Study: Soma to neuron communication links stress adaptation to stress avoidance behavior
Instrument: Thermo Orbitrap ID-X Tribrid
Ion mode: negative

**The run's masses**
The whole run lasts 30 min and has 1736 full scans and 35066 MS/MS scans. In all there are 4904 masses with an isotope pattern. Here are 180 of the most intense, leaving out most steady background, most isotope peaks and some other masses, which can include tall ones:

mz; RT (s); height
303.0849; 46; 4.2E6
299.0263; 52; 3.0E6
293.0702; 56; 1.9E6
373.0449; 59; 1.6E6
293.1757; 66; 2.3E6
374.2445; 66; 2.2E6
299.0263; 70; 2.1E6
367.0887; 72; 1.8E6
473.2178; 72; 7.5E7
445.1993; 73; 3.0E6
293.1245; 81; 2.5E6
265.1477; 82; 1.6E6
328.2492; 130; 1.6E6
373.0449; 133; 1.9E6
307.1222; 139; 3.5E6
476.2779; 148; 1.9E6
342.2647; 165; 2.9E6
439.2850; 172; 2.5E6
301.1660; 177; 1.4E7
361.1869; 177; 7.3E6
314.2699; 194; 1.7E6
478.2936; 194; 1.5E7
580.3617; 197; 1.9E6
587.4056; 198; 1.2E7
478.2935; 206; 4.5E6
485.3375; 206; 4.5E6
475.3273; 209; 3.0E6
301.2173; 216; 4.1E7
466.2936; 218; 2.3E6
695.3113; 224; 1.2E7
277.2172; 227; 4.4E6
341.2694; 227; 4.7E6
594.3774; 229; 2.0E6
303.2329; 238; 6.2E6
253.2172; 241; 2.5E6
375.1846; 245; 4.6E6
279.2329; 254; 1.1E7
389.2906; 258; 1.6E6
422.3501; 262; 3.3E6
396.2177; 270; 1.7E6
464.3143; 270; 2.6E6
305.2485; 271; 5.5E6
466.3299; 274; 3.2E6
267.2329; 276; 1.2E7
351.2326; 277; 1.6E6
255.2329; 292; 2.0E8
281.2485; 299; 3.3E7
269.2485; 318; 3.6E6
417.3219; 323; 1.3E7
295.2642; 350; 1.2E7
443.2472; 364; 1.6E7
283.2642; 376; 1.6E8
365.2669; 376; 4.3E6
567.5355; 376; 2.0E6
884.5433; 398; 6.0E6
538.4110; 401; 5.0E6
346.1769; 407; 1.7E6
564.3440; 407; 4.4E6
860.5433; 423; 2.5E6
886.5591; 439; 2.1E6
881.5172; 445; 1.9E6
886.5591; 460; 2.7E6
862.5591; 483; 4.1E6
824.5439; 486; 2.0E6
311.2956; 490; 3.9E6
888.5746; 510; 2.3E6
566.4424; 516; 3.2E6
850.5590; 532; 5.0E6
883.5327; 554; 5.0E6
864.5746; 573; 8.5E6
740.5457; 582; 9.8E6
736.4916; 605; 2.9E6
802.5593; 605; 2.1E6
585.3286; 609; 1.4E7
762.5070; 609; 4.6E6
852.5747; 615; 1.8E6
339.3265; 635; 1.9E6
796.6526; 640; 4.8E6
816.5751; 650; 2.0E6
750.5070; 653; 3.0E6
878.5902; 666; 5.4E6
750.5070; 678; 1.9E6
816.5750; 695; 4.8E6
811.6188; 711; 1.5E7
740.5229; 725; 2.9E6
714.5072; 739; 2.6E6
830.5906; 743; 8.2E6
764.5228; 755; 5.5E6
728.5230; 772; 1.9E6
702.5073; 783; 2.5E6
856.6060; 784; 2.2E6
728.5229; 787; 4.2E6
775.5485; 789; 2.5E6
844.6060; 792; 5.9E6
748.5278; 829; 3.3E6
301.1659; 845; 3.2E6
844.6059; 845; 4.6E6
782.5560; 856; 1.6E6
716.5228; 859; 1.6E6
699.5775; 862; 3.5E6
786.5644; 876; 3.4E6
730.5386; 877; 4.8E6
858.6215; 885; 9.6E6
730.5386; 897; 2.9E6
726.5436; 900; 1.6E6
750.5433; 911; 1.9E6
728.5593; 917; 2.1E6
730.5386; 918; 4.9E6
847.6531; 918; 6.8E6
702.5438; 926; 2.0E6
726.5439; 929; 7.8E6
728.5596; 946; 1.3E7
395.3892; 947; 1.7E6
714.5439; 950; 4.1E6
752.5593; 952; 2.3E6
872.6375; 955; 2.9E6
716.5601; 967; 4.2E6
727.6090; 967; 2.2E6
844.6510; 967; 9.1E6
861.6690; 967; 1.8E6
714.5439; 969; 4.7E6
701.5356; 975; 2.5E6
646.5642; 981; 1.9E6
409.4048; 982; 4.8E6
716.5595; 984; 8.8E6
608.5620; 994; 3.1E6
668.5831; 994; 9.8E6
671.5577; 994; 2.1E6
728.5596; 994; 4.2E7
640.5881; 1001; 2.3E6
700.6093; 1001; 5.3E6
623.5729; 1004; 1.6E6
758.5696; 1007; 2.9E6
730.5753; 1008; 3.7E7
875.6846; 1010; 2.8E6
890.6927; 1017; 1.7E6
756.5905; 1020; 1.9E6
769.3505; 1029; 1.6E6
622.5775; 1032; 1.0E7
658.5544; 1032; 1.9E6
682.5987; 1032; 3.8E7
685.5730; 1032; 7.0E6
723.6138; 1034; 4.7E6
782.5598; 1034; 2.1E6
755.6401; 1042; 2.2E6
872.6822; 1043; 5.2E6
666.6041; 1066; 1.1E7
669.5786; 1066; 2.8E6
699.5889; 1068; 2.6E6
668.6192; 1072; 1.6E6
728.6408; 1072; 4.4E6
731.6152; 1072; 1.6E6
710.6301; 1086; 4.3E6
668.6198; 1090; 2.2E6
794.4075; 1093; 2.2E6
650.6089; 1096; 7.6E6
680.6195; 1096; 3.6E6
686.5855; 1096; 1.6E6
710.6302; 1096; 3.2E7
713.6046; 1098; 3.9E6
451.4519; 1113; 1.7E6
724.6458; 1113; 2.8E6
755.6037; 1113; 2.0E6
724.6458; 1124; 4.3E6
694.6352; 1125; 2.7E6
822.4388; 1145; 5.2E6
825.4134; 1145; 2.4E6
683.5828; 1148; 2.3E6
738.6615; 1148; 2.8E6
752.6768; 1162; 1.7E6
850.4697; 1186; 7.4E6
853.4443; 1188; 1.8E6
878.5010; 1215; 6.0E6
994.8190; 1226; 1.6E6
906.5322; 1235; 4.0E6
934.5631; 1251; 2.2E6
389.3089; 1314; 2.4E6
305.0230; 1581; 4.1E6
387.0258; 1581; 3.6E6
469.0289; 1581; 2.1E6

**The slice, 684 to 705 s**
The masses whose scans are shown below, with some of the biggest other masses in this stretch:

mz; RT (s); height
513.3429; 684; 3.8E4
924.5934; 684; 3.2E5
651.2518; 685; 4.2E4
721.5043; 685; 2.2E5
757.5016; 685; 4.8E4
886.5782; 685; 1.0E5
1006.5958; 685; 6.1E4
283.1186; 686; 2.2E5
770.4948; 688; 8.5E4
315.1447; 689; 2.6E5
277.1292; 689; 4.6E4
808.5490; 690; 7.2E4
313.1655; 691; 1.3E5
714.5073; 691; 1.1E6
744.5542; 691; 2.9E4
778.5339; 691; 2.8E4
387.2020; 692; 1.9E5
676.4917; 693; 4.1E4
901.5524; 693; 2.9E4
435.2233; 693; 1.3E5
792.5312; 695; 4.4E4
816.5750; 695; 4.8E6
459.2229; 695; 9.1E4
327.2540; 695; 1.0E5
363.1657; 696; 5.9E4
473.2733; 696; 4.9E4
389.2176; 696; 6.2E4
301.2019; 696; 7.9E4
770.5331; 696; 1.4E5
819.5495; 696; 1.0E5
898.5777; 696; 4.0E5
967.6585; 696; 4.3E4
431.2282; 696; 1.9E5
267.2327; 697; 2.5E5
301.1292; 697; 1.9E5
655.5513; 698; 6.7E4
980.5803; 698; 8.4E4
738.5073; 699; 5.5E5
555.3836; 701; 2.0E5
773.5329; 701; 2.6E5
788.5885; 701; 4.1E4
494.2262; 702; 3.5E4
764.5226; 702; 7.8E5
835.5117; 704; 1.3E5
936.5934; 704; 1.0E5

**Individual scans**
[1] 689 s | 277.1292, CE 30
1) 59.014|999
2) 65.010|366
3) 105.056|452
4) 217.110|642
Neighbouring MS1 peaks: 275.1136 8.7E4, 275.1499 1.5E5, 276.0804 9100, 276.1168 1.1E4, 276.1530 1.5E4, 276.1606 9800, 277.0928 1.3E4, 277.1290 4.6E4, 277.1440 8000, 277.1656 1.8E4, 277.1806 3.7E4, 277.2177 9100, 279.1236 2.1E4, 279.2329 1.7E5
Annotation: Best ion formula, uncertain: C12H21O7-. (p = 0.53) The spectrum may be mixed.
Assigned peaks: 59.014: C2H3O2-; 105.056: C4H9O3-

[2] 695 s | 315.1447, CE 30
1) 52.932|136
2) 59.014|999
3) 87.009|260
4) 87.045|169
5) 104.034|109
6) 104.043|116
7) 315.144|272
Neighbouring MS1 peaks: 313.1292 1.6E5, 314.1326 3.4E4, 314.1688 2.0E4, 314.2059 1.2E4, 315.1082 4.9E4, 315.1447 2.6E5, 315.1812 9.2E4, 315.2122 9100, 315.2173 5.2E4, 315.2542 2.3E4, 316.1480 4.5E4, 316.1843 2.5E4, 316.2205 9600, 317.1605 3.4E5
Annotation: Best ion formula, uncertain: C15H23O7-. (p = 0.57).
Assigned peaks: 59.014: C2H3O2-; 87.009: C3H3O3-; 87.045: C4H7O2-; 315.144: precursor

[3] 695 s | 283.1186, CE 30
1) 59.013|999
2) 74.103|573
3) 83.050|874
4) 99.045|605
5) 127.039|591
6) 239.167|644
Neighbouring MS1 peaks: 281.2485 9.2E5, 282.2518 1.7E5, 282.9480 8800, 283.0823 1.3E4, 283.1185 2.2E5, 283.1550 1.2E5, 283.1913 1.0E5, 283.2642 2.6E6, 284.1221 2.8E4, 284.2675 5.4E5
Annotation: Best ion formula, uncertain: C14H19O6-. (p = 0.65) The spectrum may be mixed.
Assigned peaks: 59.013: C2H3O2-; 83.050: C5H7O-; 99.045: C5H7O2-; 127.039: C6H7O3-

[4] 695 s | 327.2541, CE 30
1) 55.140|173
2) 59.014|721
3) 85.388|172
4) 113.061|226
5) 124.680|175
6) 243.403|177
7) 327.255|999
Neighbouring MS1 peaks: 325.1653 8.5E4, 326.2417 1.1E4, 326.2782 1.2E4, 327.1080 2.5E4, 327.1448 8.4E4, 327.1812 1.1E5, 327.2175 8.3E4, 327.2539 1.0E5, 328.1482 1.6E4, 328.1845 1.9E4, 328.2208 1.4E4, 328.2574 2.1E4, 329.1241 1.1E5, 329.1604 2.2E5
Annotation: The ion is C19H35O4-. (p = 0.98) The spectrum may be mixed.
Assigned peaks: 59.014: C2H3O2-; 113.061: C6H9O2-; 327.255: precursor

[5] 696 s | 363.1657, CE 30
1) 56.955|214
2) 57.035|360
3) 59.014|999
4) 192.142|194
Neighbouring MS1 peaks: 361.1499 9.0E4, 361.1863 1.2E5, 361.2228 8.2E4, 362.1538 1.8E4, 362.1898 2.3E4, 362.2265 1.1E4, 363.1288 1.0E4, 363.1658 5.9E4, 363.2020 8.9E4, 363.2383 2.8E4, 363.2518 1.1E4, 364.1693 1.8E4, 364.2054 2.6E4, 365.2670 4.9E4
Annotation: Best ion formula, uncertain: C16H27O9-. (p = 0.54) The spectrum may be mixed.
Assigned peaks: 57.035: C3H5O-; 59.014: C2H3O2-

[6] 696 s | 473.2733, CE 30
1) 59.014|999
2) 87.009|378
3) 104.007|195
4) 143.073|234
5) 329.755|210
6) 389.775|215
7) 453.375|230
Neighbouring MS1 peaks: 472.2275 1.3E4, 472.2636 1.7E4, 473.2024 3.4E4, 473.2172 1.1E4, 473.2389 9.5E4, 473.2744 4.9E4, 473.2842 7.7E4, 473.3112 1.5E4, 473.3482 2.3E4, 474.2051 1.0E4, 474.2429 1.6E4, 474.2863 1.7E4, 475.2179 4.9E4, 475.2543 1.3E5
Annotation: Unassigned. The spectrum may be mixed.

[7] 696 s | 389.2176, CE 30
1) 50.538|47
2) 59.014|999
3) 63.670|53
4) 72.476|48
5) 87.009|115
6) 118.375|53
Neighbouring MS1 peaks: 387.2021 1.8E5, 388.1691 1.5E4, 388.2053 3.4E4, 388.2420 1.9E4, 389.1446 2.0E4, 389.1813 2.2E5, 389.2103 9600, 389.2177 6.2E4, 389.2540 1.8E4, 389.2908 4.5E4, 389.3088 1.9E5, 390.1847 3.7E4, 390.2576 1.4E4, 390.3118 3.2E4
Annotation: The ion is C19H33O8-. (p = 0.95) The spectrum may be mixed.
Assigned peaks: 59.014: C2H3O2-; 87.009: C3H3O3-

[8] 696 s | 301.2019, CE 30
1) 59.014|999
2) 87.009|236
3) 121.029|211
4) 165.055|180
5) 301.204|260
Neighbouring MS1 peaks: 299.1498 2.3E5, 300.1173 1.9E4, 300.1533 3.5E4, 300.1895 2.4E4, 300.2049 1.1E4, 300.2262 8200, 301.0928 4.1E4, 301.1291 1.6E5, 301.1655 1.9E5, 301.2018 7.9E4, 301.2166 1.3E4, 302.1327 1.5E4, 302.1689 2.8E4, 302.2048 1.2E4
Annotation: Best ion formula, uncertain: C16H29O5-. (p = 0.57) The spectrum may be mixed.
Assigned peaks: 59.014: C2H3O2-; 87.009: C3H3O3-; 121.029: C7H5O2-; 165.055: C9H9O3-; 301.204: precursor

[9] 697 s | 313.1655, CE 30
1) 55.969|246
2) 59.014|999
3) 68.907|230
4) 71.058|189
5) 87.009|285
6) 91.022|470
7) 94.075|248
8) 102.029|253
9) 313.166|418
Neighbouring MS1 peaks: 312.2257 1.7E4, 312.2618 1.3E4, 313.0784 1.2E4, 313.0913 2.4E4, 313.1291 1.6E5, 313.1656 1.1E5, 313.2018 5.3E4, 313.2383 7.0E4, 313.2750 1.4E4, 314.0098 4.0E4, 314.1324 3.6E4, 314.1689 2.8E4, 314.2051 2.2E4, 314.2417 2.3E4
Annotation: Best ion formula, uncertain: C16H25O6-. A better scan would help confirm this. The spectrum may be mixed.

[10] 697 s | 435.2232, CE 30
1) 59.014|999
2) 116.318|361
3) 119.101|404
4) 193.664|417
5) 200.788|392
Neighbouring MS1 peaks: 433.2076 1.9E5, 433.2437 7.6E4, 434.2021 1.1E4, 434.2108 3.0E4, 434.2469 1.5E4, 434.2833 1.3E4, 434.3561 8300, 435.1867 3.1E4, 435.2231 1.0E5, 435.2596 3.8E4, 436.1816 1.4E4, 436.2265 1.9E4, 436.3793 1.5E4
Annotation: Best ion formula, uncertain: C20H35O10-. Much of the strong signal is not assigned to this ion.

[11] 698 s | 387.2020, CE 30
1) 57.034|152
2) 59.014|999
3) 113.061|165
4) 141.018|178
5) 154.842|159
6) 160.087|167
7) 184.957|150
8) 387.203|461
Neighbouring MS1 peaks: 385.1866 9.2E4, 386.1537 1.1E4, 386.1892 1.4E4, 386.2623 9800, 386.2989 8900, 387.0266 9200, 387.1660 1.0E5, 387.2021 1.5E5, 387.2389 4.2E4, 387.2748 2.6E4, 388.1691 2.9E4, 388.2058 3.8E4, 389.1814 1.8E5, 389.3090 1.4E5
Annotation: The ion is C19H31O8-. A better scan would help confirm this. (p = 0.97) The spectrum may be mixed.
Assigned peaks: 57.034: C3H5O-; 59.014: C2H3O2-; 113.061: C6H9O2-; 387.203: precursor

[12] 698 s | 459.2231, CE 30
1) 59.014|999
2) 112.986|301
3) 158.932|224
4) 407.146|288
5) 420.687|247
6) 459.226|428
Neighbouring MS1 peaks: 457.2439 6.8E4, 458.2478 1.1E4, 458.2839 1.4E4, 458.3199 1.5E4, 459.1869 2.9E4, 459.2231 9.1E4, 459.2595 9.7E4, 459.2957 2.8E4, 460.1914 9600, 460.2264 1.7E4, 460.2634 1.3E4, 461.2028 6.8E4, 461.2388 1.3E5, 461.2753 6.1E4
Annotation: Best ion formula, uncertain: C22H35O10-. A better scan would help confirm this. The spectrum may be mixed.

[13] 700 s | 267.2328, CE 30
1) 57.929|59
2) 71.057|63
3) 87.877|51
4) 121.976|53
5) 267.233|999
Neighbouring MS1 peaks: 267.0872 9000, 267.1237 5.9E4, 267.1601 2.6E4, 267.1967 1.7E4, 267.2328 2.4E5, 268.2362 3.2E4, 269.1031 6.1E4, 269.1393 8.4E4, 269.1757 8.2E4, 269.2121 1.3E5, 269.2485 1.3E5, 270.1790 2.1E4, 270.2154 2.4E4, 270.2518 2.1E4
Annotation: Best ion formula, uncertain: C17H31O2-.

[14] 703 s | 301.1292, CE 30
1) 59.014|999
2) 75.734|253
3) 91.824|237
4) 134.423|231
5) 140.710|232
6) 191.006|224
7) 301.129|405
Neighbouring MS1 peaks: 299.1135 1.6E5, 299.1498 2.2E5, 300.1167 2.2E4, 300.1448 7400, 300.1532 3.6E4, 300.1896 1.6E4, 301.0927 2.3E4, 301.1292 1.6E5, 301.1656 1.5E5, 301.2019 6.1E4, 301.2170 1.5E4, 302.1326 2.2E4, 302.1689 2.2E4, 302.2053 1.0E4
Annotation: The ion is C14H21O7-. A better scan would help confirm this. The spectrum may be mixed.

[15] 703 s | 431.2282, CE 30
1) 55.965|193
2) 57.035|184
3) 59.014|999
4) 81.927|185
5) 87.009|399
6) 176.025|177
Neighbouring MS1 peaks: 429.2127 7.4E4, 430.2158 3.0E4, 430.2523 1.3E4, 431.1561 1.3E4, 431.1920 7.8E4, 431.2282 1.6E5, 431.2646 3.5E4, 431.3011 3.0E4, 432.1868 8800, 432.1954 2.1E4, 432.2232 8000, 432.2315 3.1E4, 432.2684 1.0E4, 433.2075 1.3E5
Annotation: Best ion formula, uncertain: C21H35O9-. (p = 0.78).
Assigned peaks: 57.035: C3H5O-; 59.014: C2H3O2-; 87.009: C3H3O3-

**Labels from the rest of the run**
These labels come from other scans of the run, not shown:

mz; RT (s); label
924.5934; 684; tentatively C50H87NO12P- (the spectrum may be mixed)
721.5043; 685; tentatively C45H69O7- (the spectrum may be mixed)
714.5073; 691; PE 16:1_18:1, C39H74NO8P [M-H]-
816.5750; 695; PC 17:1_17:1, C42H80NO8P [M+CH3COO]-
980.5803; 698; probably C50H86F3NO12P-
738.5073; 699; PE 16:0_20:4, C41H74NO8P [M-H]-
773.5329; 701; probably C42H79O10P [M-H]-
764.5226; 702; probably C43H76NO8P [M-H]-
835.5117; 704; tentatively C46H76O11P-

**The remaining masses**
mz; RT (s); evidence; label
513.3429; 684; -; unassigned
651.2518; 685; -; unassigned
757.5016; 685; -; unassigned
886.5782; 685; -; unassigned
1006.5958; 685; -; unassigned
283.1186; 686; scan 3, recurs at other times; tentatively C14H19O6- (the spectrum may be mixed) (perhaps background, or a peak's tail)
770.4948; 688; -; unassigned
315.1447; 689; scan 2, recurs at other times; tentatively C15H23O7- (perhaps background, or a peak's tail)
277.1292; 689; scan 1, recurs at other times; tentatively C12H21O7- (the spectrum may be mixed) (perhaps background, or a peak's tail)
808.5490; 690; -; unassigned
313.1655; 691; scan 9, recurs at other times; tentatively C16H25O6- (the spectrum may be mixed) (perhaps background, or a peak's tail)
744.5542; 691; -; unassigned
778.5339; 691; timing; probably [M+Na-2H]- of the molecule that gives 816.5750 (PC 17:1_17:1)
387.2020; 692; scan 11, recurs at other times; probably C19H31O8- (the spectrum may be mixed) (perhaps background, or a peak's tail)
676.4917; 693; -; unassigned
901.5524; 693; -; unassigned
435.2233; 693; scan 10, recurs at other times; tentatively C20H35O10- (the spectrum may be mixed) (perhaps background, or a peak's tail)
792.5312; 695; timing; probably [M+Cl]- of the molecule that gives 816.5750 (PC 17:1_17:1)
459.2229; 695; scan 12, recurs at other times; tentatively C22H35O10- (the spectrum may be mixed) (perhaps background, or a peak's tail)
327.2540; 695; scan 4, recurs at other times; C19H35O4- (the spectrum may be mixed) (perhaps background, or a peak's tail)
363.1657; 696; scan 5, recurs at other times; tentatively C16H27O9- (the spectrum may be mixed) (perhaps background, or a peak's tail)
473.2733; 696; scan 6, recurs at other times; unassigned (perhaps background, or a peak's tail)
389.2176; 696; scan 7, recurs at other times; C19H33O8- (the spectrum may be mixed) (perhaps background, or a peak's tail)
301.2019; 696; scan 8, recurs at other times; tentatively C16H29O5- (the spectrum may be mixed) (perhaps background, or a peak's tail)
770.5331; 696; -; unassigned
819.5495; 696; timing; probably [M+NO3]- of the molecule that gives 816.5750 (PC 17:1_17:1)
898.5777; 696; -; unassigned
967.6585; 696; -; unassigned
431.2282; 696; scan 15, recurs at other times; tentatively C21H35O9- (perhaps background, or a peak's tail)
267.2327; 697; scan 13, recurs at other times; tentatively C17H31O2- (perhaps background, or a peak's tail)
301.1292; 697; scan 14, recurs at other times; probably C14H21O7- (the spectrum may be mixed) (perhaps background, or a peak's tail)
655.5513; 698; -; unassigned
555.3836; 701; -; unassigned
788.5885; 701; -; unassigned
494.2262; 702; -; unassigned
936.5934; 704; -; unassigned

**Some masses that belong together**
- At 695 s, 4 masses probably come from one molecule, PC 17:1_17:1 (C42H80NO8P): 816.5750 [M+CH3COO]-, 792.5312 [M+Cl]-, 819.5495 [M+NO3]- and 778.5339 [M+Na-2H]-.